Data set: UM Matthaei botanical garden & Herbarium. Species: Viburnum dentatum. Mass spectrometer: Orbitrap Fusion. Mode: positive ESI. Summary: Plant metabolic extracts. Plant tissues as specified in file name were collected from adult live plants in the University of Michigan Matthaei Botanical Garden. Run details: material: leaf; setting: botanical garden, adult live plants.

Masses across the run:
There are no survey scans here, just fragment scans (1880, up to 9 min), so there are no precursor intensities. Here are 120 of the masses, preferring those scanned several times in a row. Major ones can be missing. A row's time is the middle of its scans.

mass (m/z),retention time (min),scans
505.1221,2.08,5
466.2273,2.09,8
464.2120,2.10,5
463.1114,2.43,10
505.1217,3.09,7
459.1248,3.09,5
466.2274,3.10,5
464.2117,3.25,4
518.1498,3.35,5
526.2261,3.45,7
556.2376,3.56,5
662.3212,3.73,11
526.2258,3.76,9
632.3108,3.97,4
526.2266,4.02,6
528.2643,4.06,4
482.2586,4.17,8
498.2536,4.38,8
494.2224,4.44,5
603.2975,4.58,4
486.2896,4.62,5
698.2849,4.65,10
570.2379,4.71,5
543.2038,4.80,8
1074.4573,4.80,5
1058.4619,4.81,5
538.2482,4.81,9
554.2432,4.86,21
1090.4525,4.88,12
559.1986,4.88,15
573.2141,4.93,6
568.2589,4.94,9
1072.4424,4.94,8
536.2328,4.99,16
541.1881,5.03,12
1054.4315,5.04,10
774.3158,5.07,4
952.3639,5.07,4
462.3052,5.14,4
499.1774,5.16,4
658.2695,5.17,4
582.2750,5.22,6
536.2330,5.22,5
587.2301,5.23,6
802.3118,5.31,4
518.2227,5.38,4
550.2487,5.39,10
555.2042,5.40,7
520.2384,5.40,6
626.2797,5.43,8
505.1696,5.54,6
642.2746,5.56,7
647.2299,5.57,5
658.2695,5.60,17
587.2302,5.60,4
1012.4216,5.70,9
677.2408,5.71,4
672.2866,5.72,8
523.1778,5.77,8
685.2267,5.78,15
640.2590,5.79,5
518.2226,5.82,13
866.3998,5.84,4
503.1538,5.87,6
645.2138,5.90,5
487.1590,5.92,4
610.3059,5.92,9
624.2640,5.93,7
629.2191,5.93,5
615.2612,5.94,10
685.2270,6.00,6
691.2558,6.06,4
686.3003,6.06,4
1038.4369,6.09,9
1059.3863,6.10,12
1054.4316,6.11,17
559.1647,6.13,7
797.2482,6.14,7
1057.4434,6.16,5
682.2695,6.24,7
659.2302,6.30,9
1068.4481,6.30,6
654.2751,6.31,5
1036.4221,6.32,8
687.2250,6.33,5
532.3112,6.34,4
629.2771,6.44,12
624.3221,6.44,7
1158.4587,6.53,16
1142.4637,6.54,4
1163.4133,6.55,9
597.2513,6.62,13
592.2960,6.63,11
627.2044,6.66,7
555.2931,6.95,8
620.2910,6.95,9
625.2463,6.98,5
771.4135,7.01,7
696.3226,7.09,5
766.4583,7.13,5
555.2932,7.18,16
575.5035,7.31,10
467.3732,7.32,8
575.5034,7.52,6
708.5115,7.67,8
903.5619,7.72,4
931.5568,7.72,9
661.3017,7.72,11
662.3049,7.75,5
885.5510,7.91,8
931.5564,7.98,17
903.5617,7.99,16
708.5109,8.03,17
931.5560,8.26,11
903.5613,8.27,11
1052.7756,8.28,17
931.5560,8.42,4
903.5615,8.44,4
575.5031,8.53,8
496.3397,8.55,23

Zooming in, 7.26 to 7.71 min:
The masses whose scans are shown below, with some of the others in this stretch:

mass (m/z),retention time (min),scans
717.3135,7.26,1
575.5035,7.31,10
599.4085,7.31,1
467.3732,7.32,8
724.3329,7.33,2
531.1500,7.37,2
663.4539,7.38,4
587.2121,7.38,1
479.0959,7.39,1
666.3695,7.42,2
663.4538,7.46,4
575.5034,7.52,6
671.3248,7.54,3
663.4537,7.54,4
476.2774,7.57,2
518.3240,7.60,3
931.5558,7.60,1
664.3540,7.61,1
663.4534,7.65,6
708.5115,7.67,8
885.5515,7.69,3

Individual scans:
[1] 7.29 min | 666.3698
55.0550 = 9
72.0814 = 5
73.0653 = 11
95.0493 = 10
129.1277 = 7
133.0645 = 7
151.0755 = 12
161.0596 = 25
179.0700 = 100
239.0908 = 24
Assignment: Small ions: 129.1277 C8H17O+, 95.0493 C6H7O+, 73.0653 C4H9O+. Formula: undetermined. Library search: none.

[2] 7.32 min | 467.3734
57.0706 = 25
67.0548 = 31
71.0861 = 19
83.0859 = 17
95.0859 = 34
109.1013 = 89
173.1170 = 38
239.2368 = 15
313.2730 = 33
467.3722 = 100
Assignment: Tentative composition C28H51O5+.
Annotated peaks: 57.0706 C4H9+ | 67.0548 C5H7+ | 71.0861 C5H11+ | 83.0859 C6H11+ | 95.0859 C7H11+ | 109.1013 C8H13+ | 173.1170 C9H17O3+ | 239.2368 C16H31O+ | 313.2730 C19H37O3+ | 467.3722 precursor

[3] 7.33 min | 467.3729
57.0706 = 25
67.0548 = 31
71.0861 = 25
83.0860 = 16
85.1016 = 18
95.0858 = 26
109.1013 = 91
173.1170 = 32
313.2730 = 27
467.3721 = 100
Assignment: Tentative composition C28H51O5+.
Annotated peaks: 57.0706 C4H9+ | 67.0548 C5H7+ | 71.0861 C5H11+ | 83.0860 C6H11+ | 85.1016 C6H13+ | 95.0858 C7H11+ | 109.1013 C8H13+ | 173.1170 C9H17O3+ | 313.2730 C19H37O3+ | 467.3721 precursor

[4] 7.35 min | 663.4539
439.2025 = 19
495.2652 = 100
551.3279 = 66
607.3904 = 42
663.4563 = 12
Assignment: Likely Tris(2,4-di-tert-butylphenyl)phosphate, CC(C)(C)c1ccc(OP(=O)(Oc2ccc(C(C)(C)C)cc2C(C)(C)C)Oc2ccc(C(C)(C)C)cc2C(C)(C)C)c(C(C)(C)C)c1 (C42H63O4P, [M+H]+). Likely class: Organic phosphoric acids and derivatives.
Annotated peaks: 439.2025 C26H32O4P+ | 495.2652 C30H40O4P+ | 551.3279 C34H48O4P+ | 607.3904 C38H56O4P+ | 663.4563 precursor
Structure candidates for C42H63O4P [M+H]+, most likely first: Tris(2,4-di-tert-butylphenyl)phosphate, CC(C)(C)c1ccc(OP(=O)(Oc2ccc(C(C)(C)C)cc2C(C)(C)C)Oc2ccc(C(C)(C)C)cc2C(C)(C)C)c(C(C)(C)C)c1, p=80% | tris(3,5-ditert-butylphenyl) phosphate, CC(C)(C)c1cc(OP(=O)(Oc2cc(C(C)(C)C)cc(C(C)(C)C)c2)Oc2cc(C(C)(C)C)cc(C(C)(C)C)c2)cc(C(C)(C)C)c1, p=4% | not listed, p=16%

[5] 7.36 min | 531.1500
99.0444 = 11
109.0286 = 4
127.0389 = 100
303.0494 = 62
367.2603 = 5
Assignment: Candidate ion formulas, none certain: C26H27O12+ 0.56. If right, neutral C26H26O12, [M+H]+. Under C26H27O12+: assigned ions: 303.0494 C15H11O7+, 127.0389 C6H7O3+, 109.0286 C6H5O2+, 99.0444 C5H7O2+. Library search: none.

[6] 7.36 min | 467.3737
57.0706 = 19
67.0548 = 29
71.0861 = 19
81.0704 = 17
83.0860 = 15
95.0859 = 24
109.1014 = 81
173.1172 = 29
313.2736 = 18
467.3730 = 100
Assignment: Tentative composition C28H51O5+.
Annotated peaks: 57.0706 C4H9+ | 67.0548 C5H7+ | 71.0861 C5H11+ | 81.0704 C6H9+ | 83.0860 C6H11+ | 95.0859 C7H11+ | 109.1014 C8H13+ | 173.1172 C9H17O3+ | 313.2736 C19H37O3+ | 467.3730 precursor

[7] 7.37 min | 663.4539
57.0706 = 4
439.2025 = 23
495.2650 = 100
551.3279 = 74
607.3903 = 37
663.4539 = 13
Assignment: [M+H]+ of Tris(2,4-di-tert-butylphenyl)phosphate (C42H63O4P); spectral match. CC(C)(C)c1ccc(OP(=O)(Oc2ccc(C(C)(C)C)cc2C(C)(C)C)Oc2ccc(C(C)(C)C)cc2C(C)(C)C)c(C(C)(C)C)c1.
Annotated peaks: 439.2025 C26H32O4P+ | 495.2650 C30H40O4P+ | 551.3279 C34H48O4P+ | 607.3903 C38H56O4P+ | 663.4539 precursor

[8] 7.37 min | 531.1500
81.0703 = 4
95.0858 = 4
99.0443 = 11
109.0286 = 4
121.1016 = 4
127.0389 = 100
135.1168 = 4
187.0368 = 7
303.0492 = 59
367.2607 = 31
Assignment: Small ions: 127.0389 C6H7O3+, 99.0443 C5H7O2+. Formula: undetermined. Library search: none.

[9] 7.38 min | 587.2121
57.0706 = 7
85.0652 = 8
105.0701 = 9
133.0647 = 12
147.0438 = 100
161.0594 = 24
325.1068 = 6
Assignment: Tentative composition C30H35O12+.
Annotated peaks: 57.0706 C4H9+ | 85.0652 C5H9O+ | 105.0701 C8H9+ | 133.0647 C9H9O+ | 147.0438 C9H7O2+ | 325.1068 C19H17O5+

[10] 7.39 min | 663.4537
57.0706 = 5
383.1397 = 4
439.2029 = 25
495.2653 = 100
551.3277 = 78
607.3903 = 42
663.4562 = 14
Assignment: C42H63O4P, seen as [M+H]+. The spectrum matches Tris(2,4-di-tert-butylphenyl)phosphate, CC(C)(C)c1ccc(OP(=O)(Oc2ccc(C(C)(C)C)cc2C(C)(C)C)Oc2ccc(C(C)(C)C)cc2C(C)(C)C)c(C(C)(C)C)c1 (MSI level 2). Class: Organic acids and derivatives > Organic phosphoric acids and derivatives.
Annotated peaks: 383.1397 C22H24O4P+ | 439.2029 C26H32O4P+ | 495.2653 C30H40O4P+ | 551.3277 C34H48O4P+ | 607.3903 C38H56O4P+ | 663.4562 precursor

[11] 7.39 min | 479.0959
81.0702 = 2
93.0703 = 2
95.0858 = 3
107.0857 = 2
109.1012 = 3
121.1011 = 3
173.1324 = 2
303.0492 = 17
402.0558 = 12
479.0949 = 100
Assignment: Small ions: 173.1324 C13H17+, 121.1011 C9H13+, 109.1012 C8H13+, 107.0857 C8H11+, 95.0858 C7H11+, 93.0703 C7H9+, 81.0702 C6H9+. Formula: undetermined. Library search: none.

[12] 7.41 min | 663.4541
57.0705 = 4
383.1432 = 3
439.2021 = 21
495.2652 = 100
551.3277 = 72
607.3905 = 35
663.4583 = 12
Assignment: Neutral formula C42H63O4P ([M+H]+); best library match Tris(2,4-di-tert-butylphenyl)phosphate, SMILES CC(C)(C)c1cc(C(C)(C)C)ccc1OP(=O)(Oc1ccc(C(C)(C)C)cc1C(C)(C)C)Oc1ccc(C(C)(C)C)cc1C(C)(C)C. Belongs to Organic phosphoric acids and derivatives.
Annotated peaks: 495.2652 C30H40O4P+ | 551.3277 C34H48O4P+ | 607.3905 C38H56O4P+ | 663.4583 precursor

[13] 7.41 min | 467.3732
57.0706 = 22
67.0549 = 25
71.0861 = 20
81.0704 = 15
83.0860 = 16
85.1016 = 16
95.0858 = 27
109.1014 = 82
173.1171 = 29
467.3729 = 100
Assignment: Tentative composition C28H51O5+.
Annotated peaks: 57.0706 C4H9+ | 67.0549 C5H7+ | 71.0861 C5H11+ | 81.0704 C6H9+ | 83.0860 C6H11+ | 85.1016 C6H13+ | 95.0858 C7H11+ | 109.1014 C8H13+ | 173.1171 C9H17O3+ | 467.3729 precursor

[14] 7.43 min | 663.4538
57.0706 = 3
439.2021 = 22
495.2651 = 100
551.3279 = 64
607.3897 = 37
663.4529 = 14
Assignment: Level 2: Tris(2,4-di-tert-butylphenyl)phosphate | C42H63O4P | [M+H]+ | CC(C)(C)c1ccc(OP(=O)(Oc2ccc(C(C)(C)C)cc2C(C)(C)C)Oc2ccc(C(C)(C)C)cc2C(C)(C)C)c(C(C)(C)C)c1. Belongs to Organic phosphoric acids and derivatives.
Annotated peaks: 495.2651 C30H40O4P+ | 551.3279 C34H48O4P+ | 607.3897 C38H56O4P+ | 663.4529 precursor

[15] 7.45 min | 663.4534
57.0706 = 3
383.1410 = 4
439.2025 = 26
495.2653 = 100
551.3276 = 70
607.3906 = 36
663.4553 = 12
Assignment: Tris(2,4-di-tert-butylphenyl)phosphate, C42H63O4P, [M+H]+, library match (level 2). SMILES CC(C)(C)c1ccc(OP(=O)(Oc2ccc(C(C)(C)C)cc2C(C)(C)C)Oc2ccc(C(C)(C)C)cc2C(C)(C)C)c(C(C)(C)C)c1. Compound class: Organic phosphoric acids and derivatives.
Annotated peaks: 383.1410 C22H24O4P+ | 439.2025 C26H32O4P+ | 495.2653 C30H40O4P+ | 551.3276 C34H48O4P+ | 607.3906 C38H56O4P+ | 663.4553 precursor

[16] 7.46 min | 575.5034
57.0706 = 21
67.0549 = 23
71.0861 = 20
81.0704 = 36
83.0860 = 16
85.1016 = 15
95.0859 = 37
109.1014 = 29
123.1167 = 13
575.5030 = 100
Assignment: C37H67O4+; most likely C37H68O5 as [M+H-H2O]+. No structure assigned. Likely class: Glycerolipids.
Annotated peaks: 57.0706 C4H9+ | 67.0549 C5H7+ | 71.0861 C5H11+ | 81.0704 C6H9+ | 83.0860 C6H11+ | 85.1016 C6H13+ | 95.0859 C7H11+ | 109.1014 C8H13+ | 123.1167 C9H15+ | 575.5030 precursor

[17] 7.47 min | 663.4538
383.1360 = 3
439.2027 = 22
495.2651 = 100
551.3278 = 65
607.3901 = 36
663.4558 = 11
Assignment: Neutral formula C42H63O4P ([M+H]+); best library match Tris(2,4-di-tert-butylphenyl)phosphate, SMILES CC(C)(C)c1ccc(OP(=O)(Oc2ccc(C(C)(C)C)cc2C(C)(C)C)Oc2ccc(C(C)(C)C)cc2C(C)(C)C)c(C(C)(C)C)c1. Compound class: Organic acids and derivatives > Organic phosphoric acids and derivatives.
Annotated peaks: 439.2027 C26H32O4P+ | 495.2651 C30H40O4P+ | 551.3278 C34H48O4P+ | 607.3901 C38H56O4P+ | 663.4558 precursor

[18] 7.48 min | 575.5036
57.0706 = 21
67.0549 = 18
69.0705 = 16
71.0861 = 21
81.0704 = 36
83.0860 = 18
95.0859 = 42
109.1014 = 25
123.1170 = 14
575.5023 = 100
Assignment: C37H67O4+; most likely C37H68O5 as [M+H-H2O]+. No structure assigned. Likely class: Glycerolipids.
Annotated peaks: 57.0706 C4H9+ | 67.0549 C5H7+ | 69.0705 C5H9+ | 71.0861 C5H11+ | 81.0704 C6H9+ | 83.0860 C6H11+ | 95.0859 C7H11+ | 109.1014 C8H13+ | 123.1170 C9H15+ | 575.5023 precursor

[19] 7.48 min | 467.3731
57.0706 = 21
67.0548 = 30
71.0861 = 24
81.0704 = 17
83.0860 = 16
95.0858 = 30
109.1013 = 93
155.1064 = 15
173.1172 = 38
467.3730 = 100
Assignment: Tentative composition C28H51O5+.
Annotated peaks: 57.0706 C4H9+ | 67.0548 C5H7+ | 71.0861 C5H11+ | 81.0704 C6H9+ | 83.0860 C6H11+ | 95.0858 C7H11+ | 109.1013 C8H13+ | 155.1064 C9H15O2+ | 173.1172 C9H17O3+ | 467.3730 precursor

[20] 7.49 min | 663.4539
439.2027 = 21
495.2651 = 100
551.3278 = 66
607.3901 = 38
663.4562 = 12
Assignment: Neutral formula C42H63O4P ([M+H]+); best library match Tris(2,4-di-tert-butylphenyl)phosphate, SMILES CC(C)(C)c1ccc(OP(=O)(Oc2ccc(C(C)(C)C)cc2C(C)(C)C)Oc2ccc(C(C)(C)C)cc2C(C)(C)C)c(C(C)(C)C)c1.
Annotated peaks: 439.2027 C26H32O4P+ | 495.2651 C30H40O4P+ | 551.3278 C34H48O4P+ | 607.3901 C38H56O4P+ | 663.4562 precursor

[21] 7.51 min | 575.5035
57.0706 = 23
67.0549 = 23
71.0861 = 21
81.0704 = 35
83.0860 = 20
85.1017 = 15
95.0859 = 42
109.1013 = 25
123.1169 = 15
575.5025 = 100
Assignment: C37H67O4+; most likely C37H68O5 as [M+H-H2O]+. No structure assigned.
Annotated peaks: 57.0706 C4H9+ | 67.0549 C5H7+ | 71.0861 C5H11+ | 81.0704 C6H9+ | 83.0860 C6H11+ | 85.1017 C6H13+ | 95.0859 C7H11+ | 109.1013 C8H13+ | 123.1169 C9H15+ | 575.5025 precursor

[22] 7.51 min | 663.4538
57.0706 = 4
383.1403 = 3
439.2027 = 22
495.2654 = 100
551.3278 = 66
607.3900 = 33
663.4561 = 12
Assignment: Level 2: Tris(2,4-di-tert-butylphenyl)phosphate | C42H63O4P | [M+H]+ | CC(C)(C)c1cc(C(C)(C)C)ccc1OP(=O)(Oc1ccc(C(C)(C)C)cc1C(C)(C)C)Oc1ccc(C(C)(C)C)cc1C(C)(C)C.
Annotated peaks: 383.1403 C22H24O4P+ | 439.2027 C26H32O4P+ | 495.2654 C30H40O4P+ | 551.3278 C34H48O4P+ | 607.3900 C38H56O4P+ | 663.4561 precursor

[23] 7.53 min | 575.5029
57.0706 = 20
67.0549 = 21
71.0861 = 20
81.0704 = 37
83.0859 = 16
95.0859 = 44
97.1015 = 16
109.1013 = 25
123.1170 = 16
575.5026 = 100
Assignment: C37H67O4+; most likely C37H68O5 as [M+H-H2O]+. No structure assigned. Likely class: Glycerolipids.
Annotated peaks: 57.0706 C4H9+ | 67.0549 C5H7+ | 71.0861 C5H11+ | 81.0704 C6H9+ | 83.0859 C6H11+ | 95.0859 C7H11+ | 97.1015 C7H13+ | 109.1013 C8H13+ | 123.1170 C9H15+ | 575.5026 precursor

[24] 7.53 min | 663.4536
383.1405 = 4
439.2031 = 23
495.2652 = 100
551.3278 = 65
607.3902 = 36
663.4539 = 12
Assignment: Neutral formula C42H63O4P ([M+H]+); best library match Tris(2,4-di-tert-butylphenyl)phosphate, SMILES CC(C)(C)c1ccc(OP(=O)(Oc2ccc(C(C)(C)C)cc2C(C)(C)C)Oc2ccc(C(C)(C)C)cc2C(C)(C)C)c(C(C)(C)C)c1. Class: Organic acids and derivatives / Organic phosphoric acids and derivatives.
Annotated peaks: 383.1405 C22H24O4P+ | 439.2031 C26H32O4P+ | 495.2652 C30H40O4P+ | 551.3278 C34H48O4P+ | 607.3902 C38H56O4P+ | 663.4539 precursor

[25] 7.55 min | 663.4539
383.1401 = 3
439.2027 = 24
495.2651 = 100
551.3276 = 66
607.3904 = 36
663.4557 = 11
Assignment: Neutral formula C42H63O4P ([M+H]+); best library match Tris(2,4-di-tert-butylphenyl)phosphate, SMILES CC(C)(C)c1ccc(OP(=O)(Oc2ccc(C(C)(C)C)cc2C(C)(C)C)Oc2ccc(C(C)(C)C)cc2C(C)(C)C)c(C(C)(C)C)c1. Stereochemistry is not determined.
Annotated peaks: 383.1401 C22H24O4P+ | 439.2027 C26H32O4P+ | 495.2651 C30H40O4P+ | 551.3276 C34H48O4P+ | 607.3904 C38H56O4P+ | 663.4557 precursor

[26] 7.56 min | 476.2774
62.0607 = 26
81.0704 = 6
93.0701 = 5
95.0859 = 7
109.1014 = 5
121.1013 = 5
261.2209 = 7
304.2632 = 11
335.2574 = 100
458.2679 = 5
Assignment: LPE 18:3, C23H42NO7P, [M+H]+; lysophosphatidylethanolamine by its class-specific fragments.
Annotated peaks: 62.0607 C2H8NO+ | 81.0704 C6H9+ | 93.0701 C7H9+ | 95.0859 C7H11+ | 109.1014 C8H13+ | 121.1013 C9H13+ | 261.2209 C18H29O+ | 304.2632 C20H34NO+ | 335.2574 C21H35O3+ | 458.2679 C23H41NO6P+

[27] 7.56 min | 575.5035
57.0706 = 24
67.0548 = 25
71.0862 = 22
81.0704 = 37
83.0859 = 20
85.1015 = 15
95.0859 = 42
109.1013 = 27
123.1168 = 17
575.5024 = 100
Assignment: C37H67O4+; most likely C37H68O5 as [M+H-H2O]+. No structure assigned. Likely class: Glycerolipids.
Annotated peaks: 57.0706 C4H9+ | 67.0548 C5H7+ | 71.0862 C5H11+ | 81.0704 C6H9+ | 83.0859 C6H11+ | 85.1015 C6H13+ | 95.0859 C7H11+ | 109.1013 C8H13+ | 123.1168 C9H15+ | 575.5024 precursor

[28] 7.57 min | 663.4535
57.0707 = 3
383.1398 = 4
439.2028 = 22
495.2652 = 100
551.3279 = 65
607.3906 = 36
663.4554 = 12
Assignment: [M+H]+, C42H63O4P, CC(C)(C)c1ccc(OP(=O)(Oc2ccc(C(C)(C)C)cc2C(C)(C)C)Oc2ccc(C(C)(C)C)cc2C(C)(C)C)c(C(C)(C)C)c1, Tris(2,4-di-tert-butylphenyl)phosphate [level 2].
Annotated peaks: 383.1398 C22H24O4P+ | 439.2028 C26H32O4P+ | 495.2652 C30H40O4P+ | 551.3279 C34H48O4P+ | 607.3906 C38H56O4P+ | 663.4554 precursor

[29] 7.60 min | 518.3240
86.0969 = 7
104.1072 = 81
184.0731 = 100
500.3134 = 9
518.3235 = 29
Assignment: LPC 18:3, C26H48NO7P, [M+H]+; lysophosphatidylcholine by its class-specific fragments.
Annotated peaks: 86.0969 C5H12N+ | 104.1072 C5H14NO+ | 184.0731 C5H15NO4P+ | 500.3134 C26H47NO6P+ | 518.3235 precursor

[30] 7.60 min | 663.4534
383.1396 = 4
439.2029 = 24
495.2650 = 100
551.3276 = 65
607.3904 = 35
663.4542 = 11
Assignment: Putatively Tris(2,4-di-tert-butylphenyl)phosphate (C42H63O4P, [M+H]+): CC(C)(C)c1ccc(OP(=O)(Oc2ccc(C(C)(C)C)cc2C(C)(C)C)Oc2ccc(C(C)(C)C)cc2C(C)(C)C)c(C(C)(C)C)c1. Class: Organic acids and derivatives > Organic phosphoric acids and derivatives.
Annotated peaks: 439.2029 C26H32O4P+ | 495.2650 C30H40O4P+ | 551.3276 C34H48O4P+ | 607.3904 C38H56O4P+ | 663.4542 precursor

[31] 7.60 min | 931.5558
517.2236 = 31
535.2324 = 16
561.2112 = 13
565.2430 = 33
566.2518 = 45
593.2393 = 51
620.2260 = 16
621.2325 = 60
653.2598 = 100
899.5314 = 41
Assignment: Tentative composition C56H75N4O8+.
Annotated peaks: 535.2324 C31H35O8+ | 561.2112 C30H31N3O8+• | 566.2518 C30H36N3O8+ | 593.2393 C34H33N4O6+ | 620.2260 C35H32N4O7+• | 653.2598 C36H37N4O8+ | 899.5314 C55H71N4O7+
Structure candidates for C56H74N4O8 [M+H]+, most likely first: C=CC1=C(C)C2=NC1=CC1=NC(=C(CC)C1=CO)C=C1N=C3C(=C1C)C(=O)OC(OC)(C(=O)OC)C3=C1NC(=C2)C(C)C1CCC(=O)OCC=C(C)CCCC(C)CCCC(C)CCCC(C)C, p=16% | C=CC1=C(C)C2=NC1=CC1=NC(=C(CC)C1=CO)C=C1N=C(C(C(=O)OC)=C1C)C(C(=O)C(=O)OC)=C1NC(=C2)C(C)C1CCC(=O)OCC=C(C)CCCC(C)CCCC(C)CCCC(C)C, p=13% | not listed, p=71%

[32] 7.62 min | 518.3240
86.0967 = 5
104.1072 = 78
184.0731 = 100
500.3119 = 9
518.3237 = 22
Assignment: [M+H]+ of LPC 18:3, C26H48NO7P (rule-based lipid annotation). Double-bond position and branching are not determined.
Annotated peaks: 86.0967 C5H12N+ | 104.1072 C5H14NO+ | 184.0731 C5H15NO4P+ | 518.3237 precursor

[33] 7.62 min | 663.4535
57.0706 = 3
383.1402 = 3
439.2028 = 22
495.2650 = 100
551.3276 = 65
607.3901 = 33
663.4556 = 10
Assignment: Putatively Tris(2,4-di-tert-butylphenyl)phosphate (C42H63O4P, [M+H]+): CC(C)(C)c1cc(C(C)(C)C)ccc1OP(=O)(Oc1ccc(C(C)(C)C)cc1C(C)(C)C)Oc1ccc(C(C)(C)C)cc1C(C)(C)C. (Organic acids and derivatives > Organic phosphoric acids and derivatives).
Annotated peaks: 383.1402 C22H24O4P+ | 439.2028 C26H32O4P+ | 495.2650 C30H40O4P+ | 551.3276 C34H48O4P+ | 607.3901 C38H56O4P+ | 663.4556 precursor

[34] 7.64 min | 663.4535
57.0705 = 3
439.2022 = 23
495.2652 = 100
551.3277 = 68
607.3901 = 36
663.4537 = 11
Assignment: Level 2: Tris(2,4-di-tert-butylphenyl)phosphate | C42H63O4P | [M+H]+ | CC(C)(C)c1ccc(OP(=O)(Oc2ccc(C(C)(C)C)cc2C(C)(C)C)Oc2ccc(C(C)(C)C)cc2C(C)(C)C)c(C(C)(C)C)c1.
Annotated peaks: 439.2022 C26H32O4P+ | 495.2652 C30H40O4P+ | 551.3277 C34H48O4P+ | 607.3901 C38H56O4P+ | 663.4537 precursor

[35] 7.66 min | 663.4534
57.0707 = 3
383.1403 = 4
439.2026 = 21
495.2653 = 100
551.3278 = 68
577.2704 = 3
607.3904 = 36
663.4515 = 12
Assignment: [M+H]+ of Tris(2,4-di-tert-butylphenyl)phosphate (C42H63O4P); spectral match. CC(C)(C)c1ccc(OP(=O)(Oc2ccc(C(C)(C)C)cc2C(C)(C)C)Oc2ccc(C(C)(C)C)cc2C(C)(C)C)c(C(C)(C)C)c1.
Annotated peaks: 383.1403 C22H24O4P+ | 439.2026 C26H32O4P+ | 495.2653 C30H40O4P+ | 551.3278 C34H48O4P+ | 607.3904 C38H56O4P+ | 663.4515 precursor

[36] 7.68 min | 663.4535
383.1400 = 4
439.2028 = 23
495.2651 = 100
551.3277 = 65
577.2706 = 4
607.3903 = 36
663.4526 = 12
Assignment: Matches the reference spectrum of Tris(2,4-di-tert-butylphenyl)phosphate. Formula C42H63O4P, ion [M+H]+, structure CC(C)(C)c1ccc(OP(=O)(Oc2ccc(C(C)(C)C)cc2C(C)(C)C)Oc2ccc(C(C)(C)C)cc2C(C)(C)C)c(C(C)(C)C)c1. (Organic acids and derivatives / Organic phosphoric acids and derivatives).
Annotated peaks: 383.1400 C22H24O4P+ | 439.2028 C26H32O4P+ | 495.2651 C30H40O4P+ | 551.3277 C34H48O4P+ | 607.3903 C38H56O4P+ | 663.4526 precursor

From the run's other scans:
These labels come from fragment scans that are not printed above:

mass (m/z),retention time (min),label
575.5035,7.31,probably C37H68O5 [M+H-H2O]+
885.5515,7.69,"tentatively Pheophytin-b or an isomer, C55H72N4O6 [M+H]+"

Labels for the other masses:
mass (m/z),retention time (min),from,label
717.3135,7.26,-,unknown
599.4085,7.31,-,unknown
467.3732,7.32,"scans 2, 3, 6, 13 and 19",tentatively C28H51O5+
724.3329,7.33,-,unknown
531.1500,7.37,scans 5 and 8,unknown
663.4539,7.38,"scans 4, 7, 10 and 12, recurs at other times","likely Tris(2,4-di-tert-butylphenyl)phosphate, C42H63O4P [M+H]+, usually a lab contaminant (perhaps background, or a peak's tail)"
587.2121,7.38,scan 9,tentatively C30H35O12+
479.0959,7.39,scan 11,unknown
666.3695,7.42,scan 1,unknown
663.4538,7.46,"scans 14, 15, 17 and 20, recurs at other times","putatively Tris(2,4-di-tert-butylphenyl)phosphate, C42H63O4P [M+H]+, usually a lab contaminant (perhaps background, or a peak's tail)"
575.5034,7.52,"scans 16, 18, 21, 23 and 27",probably C37H68O5 [M+H-H2O]+
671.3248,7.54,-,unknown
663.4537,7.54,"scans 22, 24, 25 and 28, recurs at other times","putatively Tris(2,4-di-tert-butylphenyl)phosphate, C42H63O4P [M+H]+, usually a lab contaminant (perhaps background, or a peak's tail)"
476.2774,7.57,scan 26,"LPE 18:3, C23H42NO7P [M+H]+"
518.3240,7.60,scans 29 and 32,"LPC 18:3, C26H48NO7P [M+H]+"
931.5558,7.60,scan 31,tentatively C56H75N4O8+
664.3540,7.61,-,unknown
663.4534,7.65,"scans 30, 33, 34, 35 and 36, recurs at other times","putatively Tris(2,4-di-tert-butylphenyl)phosphate, C42H63O4P [M+H]+, usually a lab contaminant (perhaps background, or a peak's tail)"
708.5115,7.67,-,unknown